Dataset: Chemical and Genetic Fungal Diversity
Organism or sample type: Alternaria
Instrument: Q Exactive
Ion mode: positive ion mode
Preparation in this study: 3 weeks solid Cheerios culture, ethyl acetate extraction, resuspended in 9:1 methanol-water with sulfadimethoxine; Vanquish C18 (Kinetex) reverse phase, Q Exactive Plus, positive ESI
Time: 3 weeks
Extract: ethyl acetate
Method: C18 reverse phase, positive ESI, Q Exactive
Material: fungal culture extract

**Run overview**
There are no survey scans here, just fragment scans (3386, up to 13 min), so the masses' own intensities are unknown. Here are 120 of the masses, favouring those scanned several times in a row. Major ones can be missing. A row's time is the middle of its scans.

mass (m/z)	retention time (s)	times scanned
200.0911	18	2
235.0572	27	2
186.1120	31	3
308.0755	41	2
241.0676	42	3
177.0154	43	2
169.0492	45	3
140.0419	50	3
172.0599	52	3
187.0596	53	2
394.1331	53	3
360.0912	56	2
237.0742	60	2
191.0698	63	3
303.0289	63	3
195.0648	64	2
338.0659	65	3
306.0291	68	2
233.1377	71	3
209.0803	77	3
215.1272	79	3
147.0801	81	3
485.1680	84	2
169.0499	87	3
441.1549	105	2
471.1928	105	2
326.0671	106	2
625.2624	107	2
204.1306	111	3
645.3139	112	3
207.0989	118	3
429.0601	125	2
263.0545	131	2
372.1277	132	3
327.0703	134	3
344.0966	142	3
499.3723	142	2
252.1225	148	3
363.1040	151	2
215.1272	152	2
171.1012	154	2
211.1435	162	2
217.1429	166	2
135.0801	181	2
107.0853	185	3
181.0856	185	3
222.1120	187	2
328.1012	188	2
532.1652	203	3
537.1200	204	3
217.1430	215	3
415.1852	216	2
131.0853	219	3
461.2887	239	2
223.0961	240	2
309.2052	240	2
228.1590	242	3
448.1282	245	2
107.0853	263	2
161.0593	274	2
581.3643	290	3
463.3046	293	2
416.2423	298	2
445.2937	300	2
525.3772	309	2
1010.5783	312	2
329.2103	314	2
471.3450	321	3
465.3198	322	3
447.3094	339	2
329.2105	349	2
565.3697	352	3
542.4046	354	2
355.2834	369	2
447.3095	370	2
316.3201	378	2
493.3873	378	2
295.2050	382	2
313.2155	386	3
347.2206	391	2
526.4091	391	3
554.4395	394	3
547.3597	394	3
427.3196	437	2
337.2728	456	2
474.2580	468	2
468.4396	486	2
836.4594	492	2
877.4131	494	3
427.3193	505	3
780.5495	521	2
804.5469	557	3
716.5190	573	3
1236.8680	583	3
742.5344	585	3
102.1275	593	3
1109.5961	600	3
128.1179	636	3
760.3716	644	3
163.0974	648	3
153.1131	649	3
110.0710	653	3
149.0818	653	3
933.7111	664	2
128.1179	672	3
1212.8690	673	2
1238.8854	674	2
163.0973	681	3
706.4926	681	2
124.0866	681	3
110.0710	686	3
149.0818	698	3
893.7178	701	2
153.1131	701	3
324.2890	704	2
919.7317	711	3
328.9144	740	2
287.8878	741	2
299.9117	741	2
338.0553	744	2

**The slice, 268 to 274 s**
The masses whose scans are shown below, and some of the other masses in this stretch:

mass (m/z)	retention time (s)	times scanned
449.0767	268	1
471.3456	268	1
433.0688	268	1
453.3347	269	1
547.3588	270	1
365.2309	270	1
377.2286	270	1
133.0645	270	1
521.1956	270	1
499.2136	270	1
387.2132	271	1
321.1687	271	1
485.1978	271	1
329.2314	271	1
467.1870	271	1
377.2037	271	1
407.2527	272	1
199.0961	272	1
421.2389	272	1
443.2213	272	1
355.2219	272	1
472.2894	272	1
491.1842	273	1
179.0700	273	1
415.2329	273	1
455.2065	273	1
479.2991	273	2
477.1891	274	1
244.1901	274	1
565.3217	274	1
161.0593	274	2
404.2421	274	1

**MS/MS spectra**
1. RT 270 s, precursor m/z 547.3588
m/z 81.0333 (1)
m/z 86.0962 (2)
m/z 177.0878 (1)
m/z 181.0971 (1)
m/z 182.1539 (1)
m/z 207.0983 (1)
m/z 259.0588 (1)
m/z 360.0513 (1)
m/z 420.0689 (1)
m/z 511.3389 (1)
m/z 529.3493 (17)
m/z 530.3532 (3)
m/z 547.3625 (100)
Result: Precursor loses H2O to 529.3493. Low-mass fragments fit 86.0962 C5H12N+. Formula: undetermined. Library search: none.

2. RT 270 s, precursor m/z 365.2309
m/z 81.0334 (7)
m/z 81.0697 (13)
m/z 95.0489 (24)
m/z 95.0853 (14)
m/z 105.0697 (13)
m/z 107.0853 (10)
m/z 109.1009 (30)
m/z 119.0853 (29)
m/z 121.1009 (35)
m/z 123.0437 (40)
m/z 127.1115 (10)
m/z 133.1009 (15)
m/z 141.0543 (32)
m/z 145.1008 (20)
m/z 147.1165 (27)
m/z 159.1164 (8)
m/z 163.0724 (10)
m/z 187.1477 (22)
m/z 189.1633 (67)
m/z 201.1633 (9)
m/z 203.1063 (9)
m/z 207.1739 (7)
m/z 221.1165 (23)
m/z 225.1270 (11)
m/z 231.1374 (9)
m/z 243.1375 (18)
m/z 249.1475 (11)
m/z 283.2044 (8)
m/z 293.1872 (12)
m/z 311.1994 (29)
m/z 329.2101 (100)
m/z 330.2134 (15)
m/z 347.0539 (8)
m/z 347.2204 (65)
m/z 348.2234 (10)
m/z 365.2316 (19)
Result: The ion is C21H33O5+. Estimated probability 1.00.
Peaks:
365.2316 C21H33O5+ (precursor)
347.2204 C21H31O4+ (loss of H2O)
329.2101 C21H29O3+ (loss of 2 H2O)
311.1994 C21H27O2+ (loss of 3 H2O)
283.2044 C20H27O+
249.1475 C15H21O3+ (loss of C6H12O2)
231.1374 C15H19O2+ (loss of C6H14O3)
221.1165 C13H17O3+ (loss of C8H16O2)
207.1739 C14H23O+ (loss of C7H10O4)
203.1063 C13H15O2+ (loss of C8H18O3)
201.1633 C15H21+ (loss of C6H12O5)
189.1633 C14H21+ (loss of C7H12O5)
187.1477 C14H19+ (loss of C7H14O5)
159.1164 C12H15+
147.1165 C11H15+
145.1008 C11H13+
141.0543 C7H9O3+
133.1009 C10H13+
127.1115 C8H15O+
123.0437 C7H7O2+
119.0853 C9H11+
109.1009 C8H13+
107.0853 C8H11+
105.0697 C8H9+
95.0853 C7H11+
95.0489 C6H7O+
81.0697 C6H9+
81.0334 C5H5O+

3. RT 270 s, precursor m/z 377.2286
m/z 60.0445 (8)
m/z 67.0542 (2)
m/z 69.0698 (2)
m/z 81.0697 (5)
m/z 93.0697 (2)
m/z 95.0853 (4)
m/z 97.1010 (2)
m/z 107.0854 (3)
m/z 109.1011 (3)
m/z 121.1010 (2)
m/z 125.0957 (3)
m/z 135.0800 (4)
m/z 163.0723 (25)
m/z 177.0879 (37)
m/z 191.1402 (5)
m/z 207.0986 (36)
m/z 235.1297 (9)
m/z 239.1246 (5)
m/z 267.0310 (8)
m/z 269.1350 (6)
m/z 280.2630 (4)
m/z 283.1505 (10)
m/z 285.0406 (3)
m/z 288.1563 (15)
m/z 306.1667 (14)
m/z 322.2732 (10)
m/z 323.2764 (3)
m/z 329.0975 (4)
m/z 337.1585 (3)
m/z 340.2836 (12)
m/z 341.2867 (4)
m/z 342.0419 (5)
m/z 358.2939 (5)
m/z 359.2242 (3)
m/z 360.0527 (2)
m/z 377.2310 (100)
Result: Low-mass fragments fit 135.0800 C9H11O+, 125.0957 C8H13O+, 109.1011 C8H13+, 107.0854 C8H11+, 97.1010 C7H13+, 95.0853 C7H11+, 93.0697 C7H9+, 81.0697 C6H9+, 69.0698 C5H9+, 67.0542 C5H7+, 60.0445 C2H6NO+. Formula: undetermined. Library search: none.

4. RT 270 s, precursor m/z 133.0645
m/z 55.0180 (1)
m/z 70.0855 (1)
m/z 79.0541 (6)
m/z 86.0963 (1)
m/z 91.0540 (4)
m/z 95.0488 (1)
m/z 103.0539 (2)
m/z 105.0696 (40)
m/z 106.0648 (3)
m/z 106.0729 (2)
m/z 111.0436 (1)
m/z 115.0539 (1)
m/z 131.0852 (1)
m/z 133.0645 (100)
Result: The ion is C9H9O+. Estimated probability 1.00.
Peaks:
133.0645 C9H9O+ (precursor)
105.0696 C8H9+ (loss of CO)
91.0540 C7H7+ (loss of C2H2O)
79.0541 C6H7+ (loss of C3H2O)

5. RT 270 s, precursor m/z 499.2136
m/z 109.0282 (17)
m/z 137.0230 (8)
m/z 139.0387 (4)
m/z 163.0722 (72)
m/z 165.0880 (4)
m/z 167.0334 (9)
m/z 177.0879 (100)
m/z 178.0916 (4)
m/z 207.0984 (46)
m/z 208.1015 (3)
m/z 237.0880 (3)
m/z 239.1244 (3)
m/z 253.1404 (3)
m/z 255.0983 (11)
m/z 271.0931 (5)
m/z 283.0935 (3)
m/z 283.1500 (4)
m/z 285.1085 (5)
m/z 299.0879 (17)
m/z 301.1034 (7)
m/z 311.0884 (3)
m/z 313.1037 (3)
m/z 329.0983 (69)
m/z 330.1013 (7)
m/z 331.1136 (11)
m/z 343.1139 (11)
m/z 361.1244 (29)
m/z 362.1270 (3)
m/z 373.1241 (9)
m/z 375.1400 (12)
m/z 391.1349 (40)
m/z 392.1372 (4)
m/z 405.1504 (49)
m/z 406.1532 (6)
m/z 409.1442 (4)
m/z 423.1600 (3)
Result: Ion C22H36NaO11+, likely [M+Na]+ of C22H36O11; structure open. Another ion of the same compound would help confirm this. Estimated probability 0.73.
Peaks:
207.0984 C10H16NaO3+
177.0879 C9H14NaO2+
167.0334 C8H7O4+
163.0722 C8H12NaO2+
137.0230 C7H5O3+
109.0282 C6H5O2+

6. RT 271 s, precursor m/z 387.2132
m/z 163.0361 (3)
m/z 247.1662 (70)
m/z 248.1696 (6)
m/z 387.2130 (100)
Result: Ion C21H32NaO5+, likely [M+Na]+ of C21H32O5; structure open. Estimated probability 0.98.
Structure candidates for C21H32O5 [M+Na]+, most likely first:
Talarolutin B, CC1CC(=O)C2=C(O1)OC1(C)CCC3C(C)(C)C(O)CC(O)C3(C)C1C2 0.22
Tricycloalternarene 6a, CC(CCC(O)C(C)(C)O)C1=CCC2(C)OC3=C(CC12)C(=O)CCC3O 0.11
Tricycloalternarene E, CC(CO)CCCC(C)C1=CCC2(C)OC3=C(CC12O)C(=O)C(O)CC3 0.11
Tricycloalternarene 6b, CC(CCC(O)C(C)(C)O)C1=CCC2(C)OC3=C(CC12)C(=O)C(O)CC3 0.08
not listed 0.48
Peaks:
387.2130 C21H32NaO5+ (precursor)
247.1662 C14H24NaO2+ (loss of C7H8O3)

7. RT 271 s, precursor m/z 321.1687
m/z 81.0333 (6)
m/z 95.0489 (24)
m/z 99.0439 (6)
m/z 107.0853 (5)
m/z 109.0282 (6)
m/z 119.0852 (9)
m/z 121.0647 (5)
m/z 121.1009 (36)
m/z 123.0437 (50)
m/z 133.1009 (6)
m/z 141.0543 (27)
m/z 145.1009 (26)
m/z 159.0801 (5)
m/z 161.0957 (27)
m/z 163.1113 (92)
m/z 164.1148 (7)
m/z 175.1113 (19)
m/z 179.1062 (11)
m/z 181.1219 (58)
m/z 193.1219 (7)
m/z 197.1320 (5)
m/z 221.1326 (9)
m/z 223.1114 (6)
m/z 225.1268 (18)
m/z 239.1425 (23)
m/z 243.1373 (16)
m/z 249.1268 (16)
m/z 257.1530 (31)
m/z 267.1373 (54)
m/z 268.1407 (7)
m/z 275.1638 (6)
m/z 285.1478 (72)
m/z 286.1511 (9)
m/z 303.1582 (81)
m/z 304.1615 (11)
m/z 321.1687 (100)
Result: Ion C18H25O5+, likely [M+H]+ of C18H24O5; structure open. Estimated probability 0.97.
Structure candidates for C18H24O5 [M+H]+, most likely first:
CC12CCC3C(CCC4(O)C(O)C(=O)C=CC34O)C1CCC2=O 0.04
Tricycloalternarene L, CC(CCC(=O)O)C1=CCC2(C)OC3=C(CC12)C(=O)CCC3O 0.03
Tricycloalternarene a, CC(CCC(=O)O)C1=CCC2(C)OC3=C(CC12)C(=O)C(O)CC3 0.03
not listed 0.90
Peaks:
321.1687 C18H25O5+ (precursor)
303.1582 C18H23O4+ (loss of H2O)
285.1478 C18H21O3+ (loss of 2 H2O)
275.1638 C17H23O3+ (loss of CH2O2)
267.1373 C18H19O2+ (loss of 3 H2O)
257.1530 C17H21O2+ (loss of CH2O2 + H2O)
249.1268 C18H17O+
243.1373 C16H19O2+ (loss of C2H6O3)
239.1425 C17H19O+
225.1268 C16H17O+
223.1114 C16H15O+
221.1326 C17H17+
197.1320 C15H17+ (loss of C3H8O5)
193.1219 C12H17O2+ (loss of C6H8O3)
181.1219 C11H17O2+ (loss of C7H8O3)
179.1062 C11H15O2+ (loss of C7H10O3)
175.1113 C12H15O+ (loss of C6H10O4)
163.1113 C11H15O+ (loss of C7H10O4)
161.0957 C11H13O+ (loss of C7H12O4)
159.0801 C11H11O+ (loss of C7H14O4)
145.1009 C11H13+ (loss of C7H12O5)
141.0543 C7H9O3+ (loss of C11H16O2)
133.1009 C10H13+ (loss of C8H12O5)
123.0437 C7H7O2+ (loss of C11H18O3)
121.0647 C8H9O+
119.0852 C9H11+
109.0282 C6H5O2+
107.0853 C8H11+
99.0439 C5H7O2+
95.0489 C6H7O+
81.0333 C5H5O+

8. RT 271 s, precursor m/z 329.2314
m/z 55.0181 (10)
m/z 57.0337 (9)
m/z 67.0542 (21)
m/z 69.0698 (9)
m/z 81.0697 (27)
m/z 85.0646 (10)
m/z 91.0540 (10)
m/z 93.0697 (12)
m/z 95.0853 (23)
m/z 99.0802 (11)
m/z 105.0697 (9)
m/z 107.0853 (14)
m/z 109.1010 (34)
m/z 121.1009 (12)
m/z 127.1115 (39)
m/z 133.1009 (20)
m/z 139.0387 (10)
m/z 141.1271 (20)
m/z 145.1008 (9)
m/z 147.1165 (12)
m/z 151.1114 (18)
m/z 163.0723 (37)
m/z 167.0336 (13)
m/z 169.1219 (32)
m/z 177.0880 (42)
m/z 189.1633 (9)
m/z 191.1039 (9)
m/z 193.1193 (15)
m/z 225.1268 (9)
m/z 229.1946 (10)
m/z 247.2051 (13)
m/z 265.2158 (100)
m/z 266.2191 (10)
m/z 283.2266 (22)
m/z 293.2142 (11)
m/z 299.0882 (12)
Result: Ion C18H33O5+, likely [M+H]+ of C18H32O5; structure open. Estimated probability 0.80.
Peaks:
283.2266 C17H31O3+ (loss of CH2O2)
265.2158 C17H29O2+ (loss of CH2O2 + H2O)
247.2051 C17H27O+
229.1946 C17H25+
169.1219 C10H17O2+ (loss of C8H16O3)
151.1114 C10H15O+ (loss of C8H18O4)
147.1165 C11H15+
145.1008 C11H13+
141.1271 C9H17O+ (loss of C9H16O4)
139.0387 C7H7O3+
133.1009 C10H13+
127.1115 C8H15O+
109.1010 C8H13+
107.0853 C8H11+
105.0697 C8H9+
99.0802 C6H11O+
95.0853 C7H11+
93.0697 C7H9+
91.0540 C7H7+
85.0646 C5H9O+
81.0697 C6H9+
69.0698 C5H9+
67.0542 C5H7+
57.0337 C3H5O+
55.0181 C3H3O+

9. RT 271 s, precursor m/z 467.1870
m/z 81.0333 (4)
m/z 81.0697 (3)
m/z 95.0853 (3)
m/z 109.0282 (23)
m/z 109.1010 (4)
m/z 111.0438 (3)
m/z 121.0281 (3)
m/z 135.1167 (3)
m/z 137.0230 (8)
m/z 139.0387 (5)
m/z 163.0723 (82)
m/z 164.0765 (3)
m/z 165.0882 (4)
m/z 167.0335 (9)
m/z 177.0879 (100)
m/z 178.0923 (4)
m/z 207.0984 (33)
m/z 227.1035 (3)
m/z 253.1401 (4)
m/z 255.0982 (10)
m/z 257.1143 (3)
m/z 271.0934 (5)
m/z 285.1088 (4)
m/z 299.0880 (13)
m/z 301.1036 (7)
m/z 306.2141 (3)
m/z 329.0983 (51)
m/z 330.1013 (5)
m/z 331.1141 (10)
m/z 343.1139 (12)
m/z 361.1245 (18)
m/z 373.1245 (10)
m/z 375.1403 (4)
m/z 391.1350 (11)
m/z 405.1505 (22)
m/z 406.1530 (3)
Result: Low-mass fragments fit 139.0387 C7H7O3+, 109.0282 C6H5O2+. Formula: undetermined. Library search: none.

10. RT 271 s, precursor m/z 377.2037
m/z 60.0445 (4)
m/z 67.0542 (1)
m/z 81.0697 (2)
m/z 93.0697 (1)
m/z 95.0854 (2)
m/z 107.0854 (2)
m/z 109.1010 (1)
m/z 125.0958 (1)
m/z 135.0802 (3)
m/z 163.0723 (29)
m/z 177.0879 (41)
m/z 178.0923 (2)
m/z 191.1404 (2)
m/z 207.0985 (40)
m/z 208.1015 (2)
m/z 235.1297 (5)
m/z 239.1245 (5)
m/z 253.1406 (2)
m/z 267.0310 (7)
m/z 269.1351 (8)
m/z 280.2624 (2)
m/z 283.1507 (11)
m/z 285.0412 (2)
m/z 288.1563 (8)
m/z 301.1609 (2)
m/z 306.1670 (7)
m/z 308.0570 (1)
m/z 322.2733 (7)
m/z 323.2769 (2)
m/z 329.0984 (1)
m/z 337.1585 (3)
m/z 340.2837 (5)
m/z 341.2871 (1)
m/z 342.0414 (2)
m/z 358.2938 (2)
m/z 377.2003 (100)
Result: Low-mass fragments fit 135.0802 C9H11O+, 60.0445 C2H6NO+. Formula: undetermined. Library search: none.

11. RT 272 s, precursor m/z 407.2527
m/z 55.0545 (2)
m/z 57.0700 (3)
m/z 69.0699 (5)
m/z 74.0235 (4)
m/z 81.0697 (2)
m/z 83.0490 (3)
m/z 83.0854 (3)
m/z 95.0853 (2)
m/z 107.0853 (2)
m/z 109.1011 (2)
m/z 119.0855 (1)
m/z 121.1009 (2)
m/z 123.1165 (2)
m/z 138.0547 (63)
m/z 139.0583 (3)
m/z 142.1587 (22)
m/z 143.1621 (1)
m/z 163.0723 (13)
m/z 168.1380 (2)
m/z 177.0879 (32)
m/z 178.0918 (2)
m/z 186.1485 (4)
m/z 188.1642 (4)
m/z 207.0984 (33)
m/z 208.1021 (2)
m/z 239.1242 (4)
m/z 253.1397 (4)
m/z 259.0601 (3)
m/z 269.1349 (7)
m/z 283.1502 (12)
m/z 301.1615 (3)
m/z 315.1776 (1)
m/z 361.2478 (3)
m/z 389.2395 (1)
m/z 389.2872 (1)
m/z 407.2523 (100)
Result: Ion formula probably C22H35N2O5+.

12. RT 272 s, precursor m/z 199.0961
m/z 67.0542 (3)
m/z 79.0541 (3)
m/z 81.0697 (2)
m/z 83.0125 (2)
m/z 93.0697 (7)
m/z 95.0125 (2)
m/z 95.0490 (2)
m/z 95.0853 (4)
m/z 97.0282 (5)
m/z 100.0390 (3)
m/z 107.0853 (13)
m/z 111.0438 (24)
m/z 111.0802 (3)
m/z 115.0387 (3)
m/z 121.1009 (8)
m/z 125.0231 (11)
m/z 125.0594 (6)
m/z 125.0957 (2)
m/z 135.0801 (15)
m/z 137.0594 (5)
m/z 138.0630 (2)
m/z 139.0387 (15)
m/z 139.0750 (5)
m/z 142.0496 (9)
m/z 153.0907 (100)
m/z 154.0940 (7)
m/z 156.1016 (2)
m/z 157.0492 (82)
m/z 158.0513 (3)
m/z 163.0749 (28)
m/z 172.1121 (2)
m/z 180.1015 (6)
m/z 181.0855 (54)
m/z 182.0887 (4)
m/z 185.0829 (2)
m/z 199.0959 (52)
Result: Level 3: related to the [M+H]+ ion of Frequentin, CCCC=CC=CC1CC(O)C(O)C(=O)C1C=O, with -C4H6 (-54.0470 Da). So [M+H]+ of C10H14O4. The scaffold is a hypothesis.
Peaks:
199.0959 C10H15O4+ (precursor)
181.0855 C10H13O3+ (loss of H2O)
163.0749 C10H11O2+ (loss of 2 H2O)
157.0492 C7H9O4+ (loss of C3H6)
153.0907 C9H13O2+ (loss of CH2O2)
139.0750 C8H11O2+ (loss of C2H4O2)
139.0387 C7H7O3+ (loss of C3H8O)
135.0801 C9H11O+ (loss of CH2O2 + H2O)
125.0957 C8H13O+ (loss of C2H2O3)
125.0594 C7H9O2+ (loss of C3H6O2)
111.0438 C6H7O2+ (loss of C4H8O2)
107.0853 C8H11+ (loss of C2H4O4)
97.0282 C5H5O2+ (loss of C5H10O2)
95.0490 C6H7O+ (loss of C4H8O3)
93.0697 C7H9+ (loss of C3H6O4)
79.0541 C6H7+ (loss of C4H8O4)
67.0542 C5H7+ (loss of C5H8O4)

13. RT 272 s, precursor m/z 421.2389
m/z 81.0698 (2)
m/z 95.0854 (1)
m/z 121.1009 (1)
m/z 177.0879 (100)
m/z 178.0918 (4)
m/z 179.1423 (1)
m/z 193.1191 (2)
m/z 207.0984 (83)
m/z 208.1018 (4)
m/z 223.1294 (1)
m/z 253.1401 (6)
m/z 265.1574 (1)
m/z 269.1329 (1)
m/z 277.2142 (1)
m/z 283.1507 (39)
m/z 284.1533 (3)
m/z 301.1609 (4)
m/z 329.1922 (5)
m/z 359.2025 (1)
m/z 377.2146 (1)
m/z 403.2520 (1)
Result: [M+H]+ of C16H32N6O7, probably COCOCN(COC)c1nc(N(COC)COC)nc(N(COC)COC)n1. Estimated probability 0.76. Likely class: Organonitrogen compounds.
Structure candidates for C16H32N6O7 [M+H]+, most likely first:
COCOCN(COC)c1nc(N(COC)COC)nc(N(COC)COC)n1 0.76
not listed 0.24
Peaks:
329.1922 C13H25N6O4+ (loss of C3H8O3)
301.1609 C11H21N6O4+ (loss of C5H12O3)
207.0984 C8H11N6O+
177.0879 C7H9N6+

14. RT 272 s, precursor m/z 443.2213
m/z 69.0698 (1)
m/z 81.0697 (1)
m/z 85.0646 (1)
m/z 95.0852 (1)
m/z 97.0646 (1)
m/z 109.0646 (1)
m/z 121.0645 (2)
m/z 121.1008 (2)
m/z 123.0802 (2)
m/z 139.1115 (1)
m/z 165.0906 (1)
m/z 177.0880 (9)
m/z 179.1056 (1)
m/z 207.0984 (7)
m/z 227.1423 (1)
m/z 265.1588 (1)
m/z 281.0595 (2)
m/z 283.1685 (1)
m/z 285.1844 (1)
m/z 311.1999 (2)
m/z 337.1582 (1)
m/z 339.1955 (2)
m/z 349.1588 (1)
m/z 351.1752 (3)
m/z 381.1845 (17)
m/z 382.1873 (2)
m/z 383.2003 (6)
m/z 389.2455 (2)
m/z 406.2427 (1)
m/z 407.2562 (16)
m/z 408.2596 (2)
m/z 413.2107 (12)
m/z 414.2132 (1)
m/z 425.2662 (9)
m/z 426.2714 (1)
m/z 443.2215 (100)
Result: Comes out with scan 13, and the two masses fit one molecule, C16H32N6O7, as [M+H]+ there and [M+Na]+ here. Tentatively COCOCN(COC)c1nc(N(COC)COC)nc(N(COC)COC)n1 or a related isomer (C16H32N6O7, [M+Na]+). Estimated probability 0.51.
Structure candidates for C16H32N6O7 [M+Na]+, most likely first:
COCOCN(COC)c1nc(N(COC)COC)nc(N(COC)COC)n1 0.20
COCN(COC)c1nc(N(COC)COC)nc(N(COC)COCCO)n1 (in silico) 0.04
not listed 0.76
Peaks:
443.2215 C16H32N6NaO7+ (precursor)
413.2107 C15H30N6NaO6+ (loss of CH2O)
383.2003 C14H28N6NaO5+ (loss of C2H4O2)
381.1845 C14H26N6NaO5+ (loss of C2H6O2)
351.1752 C13H24N6NaO4+ (loss of C3H8O3)
337.1582 C12H22N6NaO4+ (loss of C4H10O3)
179.1056 C11H15O2+
165.0906 C10H13O2+
139.1115 C9H15O+
123.0802 C8H11O+
121.0645 C8H9O+
109.0646 C7H9O+
97.0646 C6H9O+
95.0852 C7H11+
85.0646 C5H9O+
81.0697 C6H9+
69.0698 C5H9+

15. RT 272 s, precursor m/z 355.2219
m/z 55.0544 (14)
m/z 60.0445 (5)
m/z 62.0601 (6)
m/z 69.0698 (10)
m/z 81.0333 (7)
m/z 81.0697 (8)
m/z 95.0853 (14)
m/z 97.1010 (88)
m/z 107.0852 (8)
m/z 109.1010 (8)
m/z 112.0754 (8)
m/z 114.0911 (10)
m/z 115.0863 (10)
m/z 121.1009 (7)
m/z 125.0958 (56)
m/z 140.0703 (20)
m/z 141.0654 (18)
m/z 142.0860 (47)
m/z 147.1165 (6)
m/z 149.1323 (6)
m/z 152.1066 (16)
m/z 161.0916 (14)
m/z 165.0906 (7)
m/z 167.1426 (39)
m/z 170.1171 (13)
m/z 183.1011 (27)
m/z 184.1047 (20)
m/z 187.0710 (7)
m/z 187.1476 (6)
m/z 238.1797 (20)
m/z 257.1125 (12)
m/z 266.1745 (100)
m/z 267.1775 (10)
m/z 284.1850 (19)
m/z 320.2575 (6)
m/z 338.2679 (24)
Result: Ion formula probably C18H31N2O5+. Estimated probability 0.71.
Structure candidates for C18H30N2O5 [M+H]+, most likely first:
CCC(C)C1OC(=O)C(C)NC(=O)CN(C)C(=O)C(C)(C)C(=O)C1C 0.19
not listed 0.81
Peaks:
284.1850 C15H26NO4+ (loss of C3H5NO)
266.1745 C15H24NO3+ (loss of C3H7NO2)
257.1125 C11H17N2O5+ (loss of C7H14)
238.1797 C14H24NO2+ (loss of C4H7NO3)
187.1476 C14H19+ (loss of C4H12N2O5)
187.0710 C7H11N2O4+ (loss of C11H20O)
183.1011 C10H15O3+ (loss of C8H16N2O2)
170.1171 C9H16NO2+ (loss of C9H15NO3)
167.1426 C11H19O+ (loss of C7H12N2O4)
165.0906 C10H13O2+ (loss of C8H18N2O3)
161.0916 C6H13N2O3+ (loss of C12H18O2)
152.1066 C9H14NO+
149.1323 C11H17+
147.1165 C11H15+
142.0860 C7H12NO2+
141.0654 C6H9N2O2+
140.0703 C7H10NO2+
125.0958 C8H13O+
115.0863 C5H11N2O+
114.0911 C6H12NO+
112.0754 C6H10NO+
109.1010 C8H13+
107.0852 C8H11+
97.1010 C7H13+
95.0853 C7H11+
81.0697 C6H9+
81.0333 C5H5O+
69.0698 C5H9+
62.0601 C2H8NO+
60.0445 C2H6NO+
55.0544 C4H7+

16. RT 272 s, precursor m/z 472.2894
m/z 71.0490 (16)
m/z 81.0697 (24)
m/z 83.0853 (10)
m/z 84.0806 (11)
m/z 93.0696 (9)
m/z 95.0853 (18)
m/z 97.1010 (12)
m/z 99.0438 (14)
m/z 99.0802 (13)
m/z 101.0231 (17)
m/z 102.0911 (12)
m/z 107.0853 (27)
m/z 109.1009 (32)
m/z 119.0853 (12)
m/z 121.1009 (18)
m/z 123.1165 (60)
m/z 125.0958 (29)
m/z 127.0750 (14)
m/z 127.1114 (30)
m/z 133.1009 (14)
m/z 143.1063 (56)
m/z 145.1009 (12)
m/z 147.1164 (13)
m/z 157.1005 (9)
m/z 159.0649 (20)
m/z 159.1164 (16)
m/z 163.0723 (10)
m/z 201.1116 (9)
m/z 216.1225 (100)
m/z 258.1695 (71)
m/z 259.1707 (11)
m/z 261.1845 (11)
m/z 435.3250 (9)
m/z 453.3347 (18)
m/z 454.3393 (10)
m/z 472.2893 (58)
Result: Ion formula probably C24H42NO8+. Estimated probability 0.59.
Peaks:
472.2893 C24H42NO8+ (precursor)
261.1845 C17H25O2+
258.1695 C13H24NO4+
216.1225 C10H18NO4+
201.1116 C10H17O4+
159.1164 C12H15+
159.0649 C7H11O4+
157.1005 C12H13+
147.1164 C11H15+
145.1009 C11H13+
143.1063 C8H15O2+
133.1009 C10H13+
127.1114 C8H15O+
127.0750 C7H11O2+
125.0958 C8H13O+
123.1165 C9H15+
119.0853 C9H11+
109.1009 C8H13+
107.0853 C8H11+
102.0911 C5H12NO+
101.0231 C4H5O3+
99.0802 C6H11O+
99.0438 C5H7O2+
97.1010 C7H13+
95.0853 C7H11+
93.0696 C7H9+
84.0806 C5H10N+
83.0853 C6H11+
81.0697 C6H9+
71.0490 C4H7O+

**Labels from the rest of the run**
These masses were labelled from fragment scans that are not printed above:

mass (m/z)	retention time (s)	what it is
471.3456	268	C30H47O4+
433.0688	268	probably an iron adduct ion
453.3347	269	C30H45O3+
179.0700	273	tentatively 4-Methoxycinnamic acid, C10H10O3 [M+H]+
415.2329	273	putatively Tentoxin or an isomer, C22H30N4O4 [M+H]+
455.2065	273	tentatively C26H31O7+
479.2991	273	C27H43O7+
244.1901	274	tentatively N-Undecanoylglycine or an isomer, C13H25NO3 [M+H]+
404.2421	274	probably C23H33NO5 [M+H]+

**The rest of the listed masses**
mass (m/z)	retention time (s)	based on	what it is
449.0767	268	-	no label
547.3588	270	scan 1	no label
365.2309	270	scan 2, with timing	probably [M+H]+ of the molecule that gives 387.2132 (C21H32O5)
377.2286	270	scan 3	no label
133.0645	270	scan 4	C9H9O+
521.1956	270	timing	probably [M+2Na-H]+ of the molecule that gives 499.2136 (C22H36O11)
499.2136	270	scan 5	probably C22H36O11 [M+Na]+
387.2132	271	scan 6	probably C21H32O5 [M+Na]+
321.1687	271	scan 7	probably C18H24O5 [M+H]+
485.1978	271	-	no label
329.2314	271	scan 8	probably C18H32O5 [M+H]+
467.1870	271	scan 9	no label
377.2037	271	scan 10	no label
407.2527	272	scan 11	tentatively C22H35N2O5+
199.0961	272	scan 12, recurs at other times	probably C10H14O4 [M+H]+ (perhaps background, or a peak's tail)
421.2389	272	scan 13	likely COCOCN(COC)c1nc(N(COC)COC)nc(N(COC)COC)n1, C16H32N6O7 [M+H]+, usually a lab contaminant
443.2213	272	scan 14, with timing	probably [M+Na]+ of the molecule that gives 421.2389 (likely COCOCN(COC)c1nc(N(COC)COC)nc(N(COC)COC)n1), usually a lab contaminant
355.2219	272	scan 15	tentatively C18H31N2O5+
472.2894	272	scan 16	tentatively C24H42NO8+
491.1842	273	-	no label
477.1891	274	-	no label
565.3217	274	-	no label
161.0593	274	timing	probably [M+H-H2O]+ of the molecule that gives 179.0700 (tentatively 4-Methoxycinnamic acid)

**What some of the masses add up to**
- At 270 s, 2 masses probably come from one molecule, C22H36O11: 499.2136 [M+Na]+ and 521.1956 [M+2Na-H]+.
- At 271 s, 2 masses probably come from one molecule, C21H32O5: 387.2132 [M+Na]+ and 365.2309 [M+H]+.
- At 272 s, 2 masses probably come from one molecule, likely COCOCN(COC)c1nc(N(COC)COC)nc(N(COC)COC)n1 (C16H32N6O7), usually a lab contaminant: 421.2389 [M+H]+ and 443.2213 [M+Na]+.
- At 273 s, 2 masses probably come from one molecule, tentatively 4-Methoxycinnamic acid (C10H10O3): 179.0700 [M+H]+ and 161.0593 [M+H-H2O]+.